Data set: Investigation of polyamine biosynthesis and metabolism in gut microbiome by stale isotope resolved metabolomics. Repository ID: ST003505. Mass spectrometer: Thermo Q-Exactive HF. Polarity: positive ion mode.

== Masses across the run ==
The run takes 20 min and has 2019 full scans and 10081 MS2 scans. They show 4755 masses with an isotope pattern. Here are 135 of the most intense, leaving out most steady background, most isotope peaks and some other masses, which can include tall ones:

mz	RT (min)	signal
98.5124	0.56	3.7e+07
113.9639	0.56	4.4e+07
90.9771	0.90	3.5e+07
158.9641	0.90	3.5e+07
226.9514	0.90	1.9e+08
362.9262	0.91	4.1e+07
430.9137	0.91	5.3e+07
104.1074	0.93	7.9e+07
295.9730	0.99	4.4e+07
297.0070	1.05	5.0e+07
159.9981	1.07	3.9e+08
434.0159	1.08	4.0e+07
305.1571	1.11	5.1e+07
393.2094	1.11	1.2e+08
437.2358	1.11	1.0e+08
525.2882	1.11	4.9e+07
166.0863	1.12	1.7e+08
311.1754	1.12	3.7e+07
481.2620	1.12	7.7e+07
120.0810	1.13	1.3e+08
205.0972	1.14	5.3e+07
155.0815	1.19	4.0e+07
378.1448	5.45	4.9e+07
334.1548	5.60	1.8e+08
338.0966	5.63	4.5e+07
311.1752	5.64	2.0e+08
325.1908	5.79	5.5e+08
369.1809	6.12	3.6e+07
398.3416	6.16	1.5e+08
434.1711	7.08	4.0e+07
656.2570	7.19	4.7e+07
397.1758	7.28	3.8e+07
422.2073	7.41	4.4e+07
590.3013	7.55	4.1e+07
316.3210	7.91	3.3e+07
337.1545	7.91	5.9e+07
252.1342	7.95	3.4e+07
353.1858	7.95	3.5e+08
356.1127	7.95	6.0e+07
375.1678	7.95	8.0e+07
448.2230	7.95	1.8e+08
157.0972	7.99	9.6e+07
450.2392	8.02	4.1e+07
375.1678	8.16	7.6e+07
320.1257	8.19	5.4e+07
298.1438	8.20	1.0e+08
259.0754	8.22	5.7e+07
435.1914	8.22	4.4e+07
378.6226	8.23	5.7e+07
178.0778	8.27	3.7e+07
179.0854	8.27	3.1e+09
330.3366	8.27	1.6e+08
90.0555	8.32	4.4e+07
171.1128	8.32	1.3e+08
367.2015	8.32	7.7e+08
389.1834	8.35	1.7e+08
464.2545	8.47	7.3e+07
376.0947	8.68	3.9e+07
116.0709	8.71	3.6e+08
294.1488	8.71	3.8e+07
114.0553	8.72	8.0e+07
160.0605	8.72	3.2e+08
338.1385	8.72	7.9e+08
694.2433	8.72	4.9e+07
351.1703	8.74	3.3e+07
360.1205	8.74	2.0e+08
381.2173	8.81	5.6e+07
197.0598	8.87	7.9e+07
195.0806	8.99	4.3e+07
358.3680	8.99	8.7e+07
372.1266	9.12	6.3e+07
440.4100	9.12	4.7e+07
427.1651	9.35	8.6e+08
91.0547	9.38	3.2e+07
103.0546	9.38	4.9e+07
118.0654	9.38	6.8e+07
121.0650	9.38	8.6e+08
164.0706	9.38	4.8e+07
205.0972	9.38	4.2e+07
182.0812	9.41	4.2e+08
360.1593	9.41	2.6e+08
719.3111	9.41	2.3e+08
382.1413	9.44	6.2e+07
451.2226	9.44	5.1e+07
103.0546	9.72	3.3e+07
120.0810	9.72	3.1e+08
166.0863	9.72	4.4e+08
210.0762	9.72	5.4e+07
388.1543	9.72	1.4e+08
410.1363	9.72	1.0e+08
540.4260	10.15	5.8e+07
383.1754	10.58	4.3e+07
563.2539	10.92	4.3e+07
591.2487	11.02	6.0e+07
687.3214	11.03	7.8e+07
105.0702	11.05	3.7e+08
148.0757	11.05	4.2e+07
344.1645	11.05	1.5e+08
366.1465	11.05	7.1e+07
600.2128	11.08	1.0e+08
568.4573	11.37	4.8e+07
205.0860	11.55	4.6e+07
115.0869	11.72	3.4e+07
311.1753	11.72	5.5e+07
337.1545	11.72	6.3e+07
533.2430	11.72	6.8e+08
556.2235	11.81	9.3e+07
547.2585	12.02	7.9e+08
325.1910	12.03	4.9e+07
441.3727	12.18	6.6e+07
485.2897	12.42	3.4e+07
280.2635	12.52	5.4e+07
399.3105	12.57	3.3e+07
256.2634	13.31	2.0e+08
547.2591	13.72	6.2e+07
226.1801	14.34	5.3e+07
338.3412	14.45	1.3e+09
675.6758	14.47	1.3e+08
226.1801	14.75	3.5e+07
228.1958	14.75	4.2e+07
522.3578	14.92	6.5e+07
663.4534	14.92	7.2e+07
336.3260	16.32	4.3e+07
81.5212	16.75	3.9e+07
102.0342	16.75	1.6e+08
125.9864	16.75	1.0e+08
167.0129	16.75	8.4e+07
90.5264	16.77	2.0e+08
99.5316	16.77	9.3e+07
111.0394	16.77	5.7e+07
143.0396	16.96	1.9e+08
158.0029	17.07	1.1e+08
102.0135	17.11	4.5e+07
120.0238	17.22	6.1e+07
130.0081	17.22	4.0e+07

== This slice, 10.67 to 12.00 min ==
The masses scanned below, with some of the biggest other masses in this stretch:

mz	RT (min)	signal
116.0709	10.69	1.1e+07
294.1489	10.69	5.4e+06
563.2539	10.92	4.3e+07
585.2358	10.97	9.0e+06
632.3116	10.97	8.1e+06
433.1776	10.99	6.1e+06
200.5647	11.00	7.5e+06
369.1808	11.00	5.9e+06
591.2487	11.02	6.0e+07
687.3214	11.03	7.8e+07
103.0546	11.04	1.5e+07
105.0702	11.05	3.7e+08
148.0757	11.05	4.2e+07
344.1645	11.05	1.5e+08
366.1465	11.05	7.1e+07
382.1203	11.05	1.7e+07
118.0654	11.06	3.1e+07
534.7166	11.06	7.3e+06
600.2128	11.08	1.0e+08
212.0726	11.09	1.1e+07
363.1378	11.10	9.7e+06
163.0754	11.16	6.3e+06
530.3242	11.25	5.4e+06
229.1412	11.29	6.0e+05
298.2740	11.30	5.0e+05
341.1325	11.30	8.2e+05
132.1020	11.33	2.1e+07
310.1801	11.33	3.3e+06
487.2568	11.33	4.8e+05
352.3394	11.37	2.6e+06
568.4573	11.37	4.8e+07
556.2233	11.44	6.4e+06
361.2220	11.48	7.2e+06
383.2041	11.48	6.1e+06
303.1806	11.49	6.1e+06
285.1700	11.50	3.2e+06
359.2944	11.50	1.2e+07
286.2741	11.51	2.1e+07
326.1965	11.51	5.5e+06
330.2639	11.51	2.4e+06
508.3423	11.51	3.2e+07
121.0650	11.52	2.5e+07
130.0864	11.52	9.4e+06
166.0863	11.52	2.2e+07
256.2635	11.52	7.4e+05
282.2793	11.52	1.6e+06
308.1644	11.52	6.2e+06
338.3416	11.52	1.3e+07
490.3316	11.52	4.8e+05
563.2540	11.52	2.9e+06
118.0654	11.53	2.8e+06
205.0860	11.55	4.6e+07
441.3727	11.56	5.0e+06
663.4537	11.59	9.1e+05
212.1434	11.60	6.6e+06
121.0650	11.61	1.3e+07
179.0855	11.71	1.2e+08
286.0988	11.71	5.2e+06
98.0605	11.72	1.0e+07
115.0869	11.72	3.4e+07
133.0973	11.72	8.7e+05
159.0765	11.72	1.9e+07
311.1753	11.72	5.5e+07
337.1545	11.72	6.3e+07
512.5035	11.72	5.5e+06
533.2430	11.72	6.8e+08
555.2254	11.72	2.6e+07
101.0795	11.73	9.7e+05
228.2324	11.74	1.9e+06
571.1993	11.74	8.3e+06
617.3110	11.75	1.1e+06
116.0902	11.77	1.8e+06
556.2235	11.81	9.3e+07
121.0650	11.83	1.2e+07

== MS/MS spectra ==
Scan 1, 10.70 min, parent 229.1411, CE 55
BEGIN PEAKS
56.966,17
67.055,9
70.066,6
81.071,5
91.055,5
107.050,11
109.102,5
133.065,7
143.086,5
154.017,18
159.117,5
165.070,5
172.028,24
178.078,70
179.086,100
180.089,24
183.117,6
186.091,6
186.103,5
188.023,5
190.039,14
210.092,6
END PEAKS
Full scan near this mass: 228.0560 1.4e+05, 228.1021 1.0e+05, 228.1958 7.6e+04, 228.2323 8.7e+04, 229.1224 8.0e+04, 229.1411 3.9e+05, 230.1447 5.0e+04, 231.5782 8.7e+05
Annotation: Best ion formula, uncertain: C10H22NaO4+. The call may need more than this one scan. Much of the strong signal is not assigned to this ion.

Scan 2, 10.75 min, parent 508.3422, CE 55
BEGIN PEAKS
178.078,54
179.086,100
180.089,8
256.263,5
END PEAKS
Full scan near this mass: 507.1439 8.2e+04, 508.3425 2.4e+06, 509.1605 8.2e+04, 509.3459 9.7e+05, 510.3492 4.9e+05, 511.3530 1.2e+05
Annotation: Best ion formula, uncertain: C32H46NO4+. Confidence 0.74.
Fragment ions: m/z 178.078 C14H10+• | m/z 179.086 C14H11+

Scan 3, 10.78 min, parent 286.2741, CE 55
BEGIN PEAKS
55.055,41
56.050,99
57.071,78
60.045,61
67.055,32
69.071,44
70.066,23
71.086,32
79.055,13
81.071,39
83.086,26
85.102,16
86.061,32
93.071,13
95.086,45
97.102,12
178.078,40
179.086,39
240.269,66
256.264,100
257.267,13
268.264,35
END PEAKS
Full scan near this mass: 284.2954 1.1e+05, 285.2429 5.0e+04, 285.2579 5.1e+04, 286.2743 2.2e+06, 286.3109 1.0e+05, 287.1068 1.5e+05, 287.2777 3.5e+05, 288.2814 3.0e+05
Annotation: Ion formula C17H36NO2+; adduct and structure open. Confidence 1.00.
Fragment ions: m/z 55.055 C4H7+ | m/z 56.050 C3H6N+ | m/z 57.071 C4H9+ | m/z 60.045 C2H6NO+ | m/z 67.055 C5H7+ | m/z 69.071 C5H9+ | m/z 70.066 C4H8N+ | m/z 71.086 C5H11+ | m/z 79.055 C6H7+ | m/z 81.071 C6H9+ | m/z 83.086 C6H11+ | m/z 85.102 C6H13+ | m/z 86.061 C4H8NO+ | m/z 93.071 C7H9+ | m/z 95.086 C7H11+ | m/z 97.102 C7H13+ | m/z 240.269 C16H34N+ (loss of CH2O2) | m/z 256.264 C16H34NO+ (loss of CH2O) | m/z 268.264 C17H34NO+ (loss of H2O)

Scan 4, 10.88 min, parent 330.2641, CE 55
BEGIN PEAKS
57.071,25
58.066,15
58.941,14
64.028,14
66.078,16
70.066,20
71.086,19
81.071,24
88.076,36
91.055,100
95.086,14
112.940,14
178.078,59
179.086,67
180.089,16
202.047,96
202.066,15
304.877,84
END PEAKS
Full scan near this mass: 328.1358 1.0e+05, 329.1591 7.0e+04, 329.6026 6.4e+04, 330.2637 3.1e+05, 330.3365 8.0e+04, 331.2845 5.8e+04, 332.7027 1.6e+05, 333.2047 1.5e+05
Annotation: Best ion formula, uncertain: C18H36NO4+.

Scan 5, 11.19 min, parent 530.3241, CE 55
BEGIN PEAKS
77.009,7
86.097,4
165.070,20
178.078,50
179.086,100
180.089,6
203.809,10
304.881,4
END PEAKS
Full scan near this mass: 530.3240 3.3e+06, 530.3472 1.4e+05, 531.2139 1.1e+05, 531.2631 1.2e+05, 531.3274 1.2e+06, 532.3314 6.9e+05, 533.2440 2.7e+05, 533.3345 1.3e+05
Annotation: Best ion formula, uncertain: C32H45NNaO4+. Another ion of the same compound would help confirm this. Confidence 0.72.
Fragment ions: m/z 86.097 C5H12N+ | m/z 165.070 C13H9+ | m/z 178.078 C14H10+• | m/z 179.086 C14H11+

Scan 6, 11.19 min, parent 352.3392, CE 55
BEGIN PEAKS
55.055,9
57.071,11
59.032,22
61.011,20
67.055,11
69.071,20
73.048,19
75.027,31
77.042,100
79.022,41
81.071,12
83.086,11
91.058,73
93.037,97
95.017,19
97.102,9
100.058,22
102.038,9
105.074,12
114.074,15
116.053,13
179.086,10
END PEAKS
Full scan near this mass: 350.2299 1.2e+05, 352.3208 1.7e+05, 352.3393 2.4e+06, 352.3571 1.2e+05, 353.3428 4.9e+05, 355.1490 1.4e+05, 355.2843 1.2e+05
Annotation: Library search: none. No confident formula. By mass alone: 97.102 C7H13+, 83.086 C6H11+, 81.071 C6H9+, 69.071 C5H9+.

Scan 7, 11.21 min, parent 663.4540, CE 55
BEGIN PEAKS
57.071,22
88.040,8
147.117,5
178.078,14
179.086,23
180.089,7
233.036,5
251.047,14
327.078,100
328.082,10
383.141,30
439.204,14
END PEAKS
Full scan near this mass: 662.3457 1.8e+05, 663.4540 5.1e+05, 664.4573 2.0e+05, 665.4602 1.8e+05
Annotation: Ion C42H64O4P+, likely [M+H]+ of C42H63O4P; structure open. Confidence 0.96. Likely class: Organic phosphoric acids and derivatives.
Fragment ions: m/z 57.071 C4H9+ | m/z 147.117 C11H15+ | m/z 178.078 C14H10+• | m/z 179.086 C14H11+ | m/z 233.036 C12H10O3P+ | m/z 251.047 C12H12O4P+ | m/z 327.078 C18H16O4P+ | m/z 439.204 C26H32O4P+
Candidates for C42H63O4P [M+H]+, with the chance of each: Tris(2,4-di-tert-butylphenyl)phosphate, CC(C)(C)c1ccc(OP(=O)(Oc2ccc(C(C)(C)C)cc2C(C)(C)C)Oc2ccc(C(C)(C)C)cc2C(C)(C)C)c(C(C)(C)C)c1: 0.47 | tris[2-(2,4,4-trimethylpentan-2-yl)phenyl] phosphate, CC(C)(C)CC(C)(C)c1ccccc1OP(=O)(Oc1ccccc1C(C)(C)CC(C)(C)C)Oc1ccccc1C(C)(C)CC(C)(C)C: 0.05 | something else: 0.48

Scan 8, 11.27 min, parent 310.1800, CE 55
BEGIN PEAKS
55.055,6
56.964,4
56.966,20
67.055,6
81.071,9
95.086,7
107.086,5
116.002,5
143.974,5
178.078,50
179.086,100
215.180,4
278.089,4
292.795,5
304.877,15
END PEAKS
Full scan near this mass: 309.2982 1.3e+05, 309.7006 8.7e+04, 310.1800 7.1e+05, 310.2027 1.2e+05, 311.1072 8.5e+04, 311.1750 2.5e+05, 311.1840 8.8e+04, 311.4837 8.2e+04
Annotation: Best ion formula, uncertain: C20H24NO2+. Confidence 0.78.
Fragment ions: m/z 55.055 C4H7+ | m/z 67.055 C5H7+ | m/z 81.071 C6H9+ | m/z 95.086 C7H11+ | m/z 107.086 C8H11+ | m/z 178.078 C14H10+• | m/z 179.086 C14H11+

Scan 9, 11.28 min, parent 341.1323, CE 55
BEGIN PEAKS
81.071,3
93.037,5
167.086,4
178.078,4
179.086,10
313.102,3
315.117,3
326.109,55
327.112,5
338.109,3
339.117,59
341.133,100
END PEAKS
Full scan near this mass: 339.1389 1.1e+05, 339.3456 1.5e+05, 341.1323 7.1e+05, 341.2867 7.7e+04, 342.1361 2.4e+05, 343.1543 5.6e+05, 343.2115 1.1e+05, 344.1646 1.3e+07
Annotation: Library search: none. Formula candidates: C19H21N2O2S+ 0.60. If right, neutral C19H20N2O2S, [M+H]+. Under C19H21N2O2S+: fragments: 315.117 C17H19N2O2S+, 313.102 C17H17N2O2S+, 93.037 C3H9OS+, 81.071 C6H9+.

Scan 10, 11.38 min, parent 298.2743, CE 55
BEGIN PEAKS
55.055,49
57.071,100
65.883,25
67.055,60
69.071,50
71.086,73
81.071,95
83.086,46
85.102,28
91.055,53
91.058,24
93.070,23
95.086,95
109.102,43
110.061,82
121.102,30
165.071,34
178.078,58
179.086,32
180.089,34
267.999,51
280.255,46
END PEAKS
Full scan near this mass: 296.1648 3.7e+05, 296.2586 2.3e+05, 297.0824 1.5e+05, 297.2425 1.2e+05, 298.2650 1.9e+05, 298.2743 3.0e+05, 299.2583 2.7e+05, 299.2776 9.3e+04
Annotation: Ion formula C18H36NO2+; adduct and structure open. Confidence 1.00.
Fragment ions: m/z 55.055 C4H7+ | m/z 57.071 C4H9+ | m/z 67.055 C5H7+ | m/z 69.071 C5H9+ | m/z 71.086 C5H11+ | m/z 81.071 C6H9+ | m/z 83.086 C6H11+ | m/z 85.102 C6H13+ | m/z 91.055 C7H7+ | m/z 93.070 C7H9+ | m/z 95.086 C7H11+ | m/z 109.102 C8H13+ | m/z 110.061 C6H8NO+ | m/z 121.102 C9H13+

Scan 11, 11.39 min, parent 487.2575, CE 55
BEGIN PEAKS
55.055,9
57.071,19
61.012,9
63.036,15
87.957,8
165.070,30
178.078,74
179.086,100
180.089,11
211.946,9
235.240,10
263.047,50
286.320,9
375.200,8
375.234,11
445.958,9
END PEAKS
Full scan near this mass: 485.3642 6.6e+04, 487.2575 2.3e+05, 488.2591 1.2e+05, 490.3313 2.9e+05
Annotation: Best ion formula, uncertain: C28H36N2NaO4+. Another ion of the same compound would help confirm this. Confidence 0.73.
Fragment ions: m/z 55.055 C4H7+ | m/z 57.071 C4H9+ | m/z 165.070 C13H9+ | m/z 178.078 C14H10+• | m/z 179.086 C14H11+ | m/z 375.234 C26H31O2+

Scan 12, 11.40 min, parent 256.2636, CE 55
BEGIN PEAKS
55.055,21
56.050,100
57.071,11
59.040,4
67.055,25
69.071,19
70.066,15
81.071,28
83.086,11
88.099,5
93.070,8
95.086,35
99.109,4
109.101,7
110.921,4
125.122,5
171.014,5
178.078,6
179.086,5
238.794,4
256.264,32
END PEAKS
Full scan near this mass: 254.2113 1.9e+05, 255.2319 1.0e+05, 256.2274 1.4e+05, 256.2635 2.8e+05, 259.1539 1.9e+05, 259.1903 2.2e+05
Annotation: This mass peaks at the same time as that of scan 3, whose fragments include this mass, so it may be a piece broken off in the ion source. From this scan alone: Ion C16H34NO+, likely [M+H]+ of C16H33NO; structure open. Confidence 0.83.
Fragment ions: m/z 55.055 C4H7+ | m/z 56.050 C3H6N+ | m/z 57.071 C4H9+ | m/z 67.055 C5H7+ | m/z 69.071 C5H9+ | m/z 70.066 C4H8N+ | m/z 81.071 C6H9+ | m/z 83.086 C6H11+ | m/z 93.070 C7H9+ | m/z 95.086 C7H11+ | m/z 109.101 C8H13+ | m/z 256.264 precursor

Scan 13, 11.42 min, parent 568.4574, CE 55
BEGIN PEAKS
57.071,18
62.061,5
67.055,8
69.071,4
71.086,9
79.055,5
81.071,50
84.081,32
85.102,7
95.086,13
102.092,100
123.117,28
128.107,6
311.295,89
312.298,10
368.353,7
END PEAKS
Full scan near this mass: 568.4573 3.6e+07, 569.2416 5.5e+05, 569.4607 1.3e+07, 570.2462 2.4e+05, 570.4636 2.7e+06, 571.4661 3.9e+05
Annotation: Ion formula C33H62NO6+; adduct and structure open. Confidence 0.96.
Fragment ions: m/z 57.071 C4H9+ | m/z 62.061 C2H8NO+ | m/z 67.055 C5H7+ | m/z 69.071 C5H9+ | m/z 71.086 C5H11+ | m/z 79.055 C6H7+ | m/z 81.071 C6H9+ | m/z 84.081 C5H10N+ | m/z 85.102 C6H13+ | m/z 95.086 C7H11+ | m/z 102.092 C5H12NO+ | m/z 123.117 C9H15+ | m/z 128.107 C7H14NO+ | m/z 311.295 C20H39O2+ | m/z 368.353 C23H46NO2+

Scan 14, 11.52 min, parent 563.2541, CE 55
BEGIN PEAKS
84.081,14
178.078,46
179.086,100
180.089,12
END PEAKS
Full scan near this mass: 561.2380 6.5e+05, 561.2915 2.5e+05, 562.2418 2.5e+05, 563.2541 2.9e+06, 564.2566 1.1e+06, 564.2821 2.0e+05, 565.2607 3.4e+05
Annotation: Best ion formula, uncertain: C35H35N2O5+. Confidence 0.77. Likely class: Fluorenes.
Fragment ions: m/z 84.081 C5H10N+ | m/z 178.078 C14H10+• | m/z 179.086 C14H11+

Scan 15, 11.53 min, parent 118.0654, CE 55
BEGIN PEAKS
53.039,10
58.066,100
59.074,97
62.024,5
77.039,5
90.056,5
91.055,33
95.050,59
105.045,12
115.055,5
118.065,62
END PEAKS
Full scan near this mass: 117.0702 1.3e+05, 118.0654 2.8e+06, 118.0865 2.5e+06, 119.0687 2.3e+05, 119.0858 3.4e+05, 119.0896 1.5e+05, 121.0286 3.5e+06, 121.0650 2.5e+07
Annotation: Ion formula C8H8N+; adduct and structure open.

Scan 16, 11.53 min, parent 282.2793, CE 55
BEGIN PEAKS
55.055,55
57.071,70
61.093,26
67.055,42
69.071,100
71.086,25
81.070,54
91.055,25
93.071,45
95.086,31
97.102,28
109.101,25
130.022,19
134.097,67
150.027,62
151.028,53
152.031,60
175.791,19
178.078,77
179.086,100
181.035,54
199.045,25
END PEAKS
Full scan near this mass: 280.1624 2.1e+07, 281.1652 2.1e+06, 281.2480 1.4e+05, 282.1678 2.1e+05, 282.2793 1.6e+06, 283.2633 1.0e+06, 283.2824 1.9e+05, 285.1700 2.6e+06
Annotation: Best ion formula, uncertain: C18H36NO+.

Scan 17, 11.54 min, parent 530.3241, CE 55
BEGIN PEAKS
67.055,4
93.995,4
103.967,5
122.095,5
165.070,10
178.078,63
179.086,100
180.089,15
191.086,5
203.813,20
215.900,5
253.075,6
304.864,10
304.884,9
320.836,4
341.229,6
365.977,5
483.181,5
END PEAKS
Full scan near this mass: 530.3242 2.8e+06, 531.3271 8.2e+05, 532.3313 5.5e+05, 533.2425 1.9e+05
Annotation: Best ion formula, uncertain: C32H45NNaO4+. Another ion of the same compound would help confirm this. Confidence 0.72.
Fragment ions: m/z 67.055 C5H7+ | m/z 122.095 C6H13NNa+ | m/z 165.070 C13H9+ | m/z 178.078 C14H10+• | m/z 179.086 C14H11+ | m/z 191.086 C15H11+

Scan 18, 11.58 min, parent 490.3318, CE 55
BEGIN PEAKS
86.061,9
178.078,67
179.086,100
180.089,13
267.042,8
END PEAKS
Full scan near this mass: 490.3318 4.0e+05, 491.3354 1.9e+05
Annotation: Best ion formula, uncertain: C32H44NO3+. Another ion of the same compound would help confirm this. Confidence 0.72.
Fragment ions: m/z 86.061 C4H8NO+ | m/z 178.078 C14H10+• | m/z 179.086 C14H11+

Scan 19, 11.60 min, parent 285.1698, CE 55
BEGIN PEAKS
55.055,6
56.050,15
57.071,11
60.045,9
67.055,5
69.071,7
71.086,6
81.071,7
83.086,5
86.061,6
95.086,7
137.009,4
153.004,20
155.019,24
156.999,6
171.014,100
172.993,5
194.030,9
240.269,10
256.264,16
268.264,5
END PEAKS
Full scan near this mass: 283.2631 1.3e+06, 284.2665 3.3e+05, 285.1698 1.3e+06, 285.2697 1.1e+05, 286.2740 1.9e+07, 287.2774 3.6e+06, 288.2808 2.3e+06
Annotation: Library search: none. No confident formula. By mass alone: 95.086 C7H11+, 86.061 C4H8NO+, 81.071 C6H9+, 71.086 C5H11+.

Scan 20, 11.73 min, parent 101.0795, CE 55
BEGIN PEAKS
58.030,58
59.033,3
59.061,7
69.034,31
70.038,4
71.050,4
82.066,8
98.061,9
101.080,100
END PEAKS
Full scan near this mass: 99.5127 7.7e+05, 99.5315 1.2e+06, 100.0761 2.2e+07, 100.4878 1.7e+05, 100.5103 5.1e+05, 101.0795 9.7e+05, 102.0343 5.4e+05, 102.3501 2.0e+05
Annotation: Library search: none. No confident formula.

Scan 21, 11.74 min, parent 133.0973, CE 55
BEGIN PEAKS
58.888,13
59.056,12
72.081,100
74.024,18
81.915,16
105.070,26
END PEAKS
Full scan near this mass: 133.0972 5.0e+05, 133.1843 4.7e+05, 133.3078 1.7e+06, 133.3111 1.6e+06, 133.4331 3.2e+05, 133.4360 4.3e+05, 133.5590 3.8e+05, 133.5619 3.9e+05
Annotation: Ion C5H13N2O2+, likely [M+H]+ of C5H12N2O2; structure open. Confidence 0.86. The spectrum may be mixed.
Fragment ions: m/z 72.081 C4H10N+ (loss of CH3NO2) | m/z 74.024 C2H4NO2+ (loss of C3H9N)

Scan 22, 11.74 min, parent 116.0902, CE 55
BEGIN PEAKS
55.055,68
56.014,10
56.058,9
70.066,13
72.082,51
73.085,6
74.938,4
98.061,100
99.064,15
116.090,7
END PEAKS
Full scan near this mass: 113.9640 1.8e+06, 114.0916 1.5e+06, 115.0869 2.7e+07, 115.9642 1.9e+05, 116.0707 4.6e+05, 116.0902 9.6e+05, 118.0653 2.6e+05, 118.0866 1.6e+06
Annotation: Ion C5H11N2O+, likely [M+H]+ of C5H10N2O; structure open. What was isolated is the M+1 isotope of that ion. Confidence 0.82.

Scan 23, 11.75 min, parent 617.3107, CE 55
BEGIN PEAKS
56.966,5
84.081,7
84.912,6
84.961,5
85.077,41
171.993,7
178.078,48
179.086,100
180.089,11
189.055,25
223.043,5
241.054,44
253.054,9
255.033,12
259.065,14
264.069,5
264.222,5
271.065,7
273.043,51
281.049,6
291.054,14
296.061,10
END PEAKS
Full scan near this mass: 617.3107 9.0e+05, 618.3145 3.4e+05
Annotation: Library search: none. Formula candidates: C29H49N2O10S+ 0.15. By mass alone: 85.077 C4H9N2+, 84.081 C5H10N+.

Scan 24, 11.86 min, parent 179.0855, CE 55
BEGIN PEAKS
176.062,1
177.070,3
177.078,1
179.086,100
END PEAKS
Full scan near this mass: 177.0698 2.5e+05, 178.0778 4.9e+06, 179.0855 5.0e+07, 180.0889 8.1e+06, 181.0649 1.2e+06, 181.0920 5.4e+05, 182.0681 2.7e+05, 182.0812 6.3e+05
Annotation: Ion formula C14H11+; adduct and structure open.

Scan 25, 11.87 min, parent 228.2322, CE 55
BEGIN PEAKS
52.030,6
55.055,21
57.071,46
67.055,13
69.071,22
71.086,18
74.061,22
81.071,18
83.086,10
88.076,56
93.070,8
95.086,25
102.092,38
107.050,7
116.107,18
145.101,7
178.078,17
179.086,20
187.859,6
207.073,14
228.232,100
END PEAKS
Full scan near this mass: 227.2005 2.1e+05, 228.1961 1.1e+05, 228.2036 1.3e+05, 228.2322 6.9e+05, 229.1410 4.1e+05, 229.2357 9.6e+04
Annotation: Likely Tetradecanamide, CCCCCCCCCCCCCC(N)=O or a close isomer (C14H29NO, [M+H]+). Confidence 0.88.
Fragment ions: m/z 55.055 C4H7+ | m/z 57.071 C4H9+ | m/z 67.055 C5H7+ | m/z 69.071 C5H9+ | m/z 71.086 C5H11+ | m/z 74.061 C3H8NO+ | m/z 81.071 C6H9+ | m/z 83.086 C6H11+ | m/z 88.076 C4H10NO+ | m/z 93.070 C7H9+ | m/z 95.086 C7H11+ | m/z 102.092 C5H12NO+ | m/z 116.107 C6H14NO+ | m/z 228.232 precursor

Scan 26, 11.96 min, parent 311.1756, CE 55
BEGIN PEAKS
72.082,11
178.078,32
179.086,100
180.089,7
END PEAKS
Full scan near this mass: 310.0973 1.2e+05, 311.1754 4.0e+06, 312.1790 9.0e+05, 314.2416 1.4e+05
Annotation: [M+H]+ of C19H22N2O2; a weak lead is NCCCCNC(=O)OCC1c2ccccc2-c2ccccc21 or something close to it. Confidence 0.52. Likely class: Fluorenes.
Fragment ions: m/z 72.082 C4H10N+ | m/z 178.078 C14H10+• | m/z 179.086 C14H11+
Candidates for C19H22N2O2 [M+H]+, with the chance of each: NCCCCNC(=O)OCC1c2ccccc2-c2ccccc21: 0.46 | something else: 0.54

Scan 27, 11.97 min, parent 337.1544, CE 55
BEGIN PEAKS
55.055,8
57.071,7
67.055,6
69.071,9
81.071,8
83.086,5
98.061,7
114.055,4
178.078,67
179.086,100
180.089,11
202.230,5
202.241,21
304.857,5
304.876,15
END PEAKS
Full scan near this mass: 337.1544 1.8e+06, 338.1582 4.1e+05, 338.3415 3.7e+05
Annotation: Best ion formula, uncertain: C20H21N2O3+. Confidence 0.51.
Fragment ions: m/z 55.055 C4H7+ | m/z 57.071 C4H9+ | m/z 67.055 C5H7+ | m/z 69.071 C5H9+ | m/z 81.071 C6H9+ | m/z 83.086 C6H11+ | m/z 98.061 C5H8NO+ | m/z 114.055 C5H8NO2+ | m/z 178.078 C14H10+• | m/z 179.086 C14H11+

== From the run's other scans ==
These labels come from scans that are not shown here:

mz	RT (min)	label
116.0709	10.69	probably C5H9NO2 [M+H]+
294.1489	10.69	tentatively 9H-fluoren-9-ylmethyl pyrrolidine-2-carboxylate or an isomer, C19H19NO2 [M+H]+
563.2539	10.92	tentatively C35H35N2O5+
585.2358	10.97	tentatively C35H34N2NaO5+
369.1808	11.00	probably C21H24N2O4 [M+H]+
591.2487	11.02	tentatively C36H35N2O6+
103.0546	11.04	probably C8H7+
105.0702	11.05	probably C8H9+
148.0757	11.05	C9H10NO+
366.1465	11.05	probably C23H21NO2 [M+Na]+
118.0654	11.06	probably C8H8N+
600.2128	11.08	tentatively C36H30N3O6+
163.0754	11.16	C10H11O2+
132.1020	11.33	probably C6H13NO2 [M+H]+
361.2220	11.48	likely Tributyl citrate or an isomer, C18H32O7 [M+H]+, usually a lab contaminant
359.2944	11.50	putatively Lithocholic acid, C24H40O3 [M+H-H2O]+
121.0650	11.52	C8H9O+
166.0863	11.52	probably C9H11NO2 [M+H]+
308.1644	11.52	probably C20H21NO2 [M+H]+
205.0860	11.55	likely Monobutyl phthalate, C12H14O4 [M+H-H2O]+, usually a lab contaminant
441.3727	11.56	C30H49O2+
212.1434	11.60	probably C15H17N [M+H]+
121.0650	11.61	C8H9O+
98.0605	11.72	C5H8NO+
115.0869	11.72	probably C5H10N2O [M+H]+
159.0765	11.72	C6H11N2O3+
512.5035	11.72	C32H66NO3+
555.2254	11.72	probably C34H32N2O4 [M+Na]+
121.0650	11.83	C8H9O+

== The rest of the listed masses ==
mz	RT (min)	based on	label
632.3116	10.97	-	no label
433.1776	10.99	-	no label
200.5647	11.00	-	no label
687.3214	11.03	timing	probably [2M+H]+ of the molecule that gives 366.1465 (C23H21NO2)
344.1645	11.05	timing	probably [M+H]+ of the molecule that gives 366.1465 (C23H21NO2)
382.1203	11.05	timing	probably [M+K]+ of the molecule that gives 366.1465 (C23H21NO2)
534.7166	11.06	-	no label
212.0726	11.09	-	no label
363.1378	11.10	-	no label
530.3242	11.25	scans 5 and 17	tentatively C32H45NNaO4+
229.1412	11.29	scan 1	tentatively C10H22NaO4+ (the spectrum may be mixed)
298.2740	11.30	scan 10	C18H36NO2+
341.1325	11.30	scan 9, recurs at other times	no label (perhaps background, or a peak's tail)
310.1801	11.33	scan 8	tentatively C20H24NO2+
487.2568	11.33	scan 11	tentatively C28H36N2NaO4+
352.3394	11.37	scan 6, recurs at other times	no label (perhaps background, or a peak's tail)
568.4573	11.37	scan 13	C33H62NO6+
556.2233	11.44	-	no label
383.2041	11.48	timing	probably [M+Na]+ of the molecule that gives 361.2220 (likely Tributyl citrate or an isomer), usually a lab contaminant
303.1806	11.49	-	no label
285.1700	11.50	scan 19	no label
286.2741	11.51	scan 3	C17H36NO2+
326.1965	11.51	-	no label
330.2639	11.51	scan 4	tentatively C18H36NO4+
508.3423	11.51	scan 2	tentatively C32H46NO4+
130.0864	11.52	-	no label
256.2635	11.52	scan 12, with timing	C16H34NO+, probably an in-source fragment of the molecule that gives 286.2741 (C17H36NO2+)
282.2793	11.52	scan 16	tentatively C18H36NO+
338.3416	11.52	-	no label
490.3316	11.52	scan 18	tentatively C32H44NO3+
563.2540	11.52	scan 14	tentatively C35H35N2O5+
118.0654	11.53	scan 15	probably C8H8N+
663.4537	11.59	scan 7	probably C42H63O4P [M+H]+
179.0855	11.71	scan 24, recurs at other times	probably C14H11+ (perhaps background, or a peak's tail)
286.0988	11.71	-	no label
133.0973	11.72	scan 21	probably C5H12N2O2 [M+H]+ (the spectrum may be mixed)
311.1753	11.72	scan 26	tentatively NCCCCNC(=O)OCC1c2ccccc2-c2ccccc21 or an isomer, C19H22N2O2 [M+H]+
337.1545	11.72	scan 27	tentatively C20H21N2O3+
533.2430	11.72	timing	probably [M+H]+ of the molecule that gives 555.2254 (C34H32N2O4)
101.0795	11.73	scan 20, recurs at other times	no label (perhaps background, or a peak's tail)
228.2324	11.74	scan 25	likely Tetradecanamide or an isomer, C14H29NO [M+H]+, usually a lab contaminant
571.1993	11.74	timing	probably [M+K]+ of the molecule that gives 555.2254 (C34H32N2O4)
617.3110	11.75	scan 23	no label
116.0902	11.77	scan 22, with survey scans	probably an isotope peak of 115.0869
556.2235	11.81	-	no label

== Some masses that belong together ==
- At 11.05 min, 4 masses probably come from one molecule, C23H21NO2: 366.1465 [M+Na]+, 344.1645 [M+H]+, 382.1203 [M+K]+ and 687.3214 [2M+H]+.
- At 11.48 min, 2 masses probably come from one molecule, likely Tributyl citrate or an isomer (C18H32O7), usually a lab contaminant: 361.2220 [M+H]+ and 383.2041 [M+Na]+.
- At 11.72 min, 3 masses probably come from one molecule, C34H32N2O4: 555.2254 [M+Na]+, 533.2430 [M+H]+ and 571.1993 [M+K]+.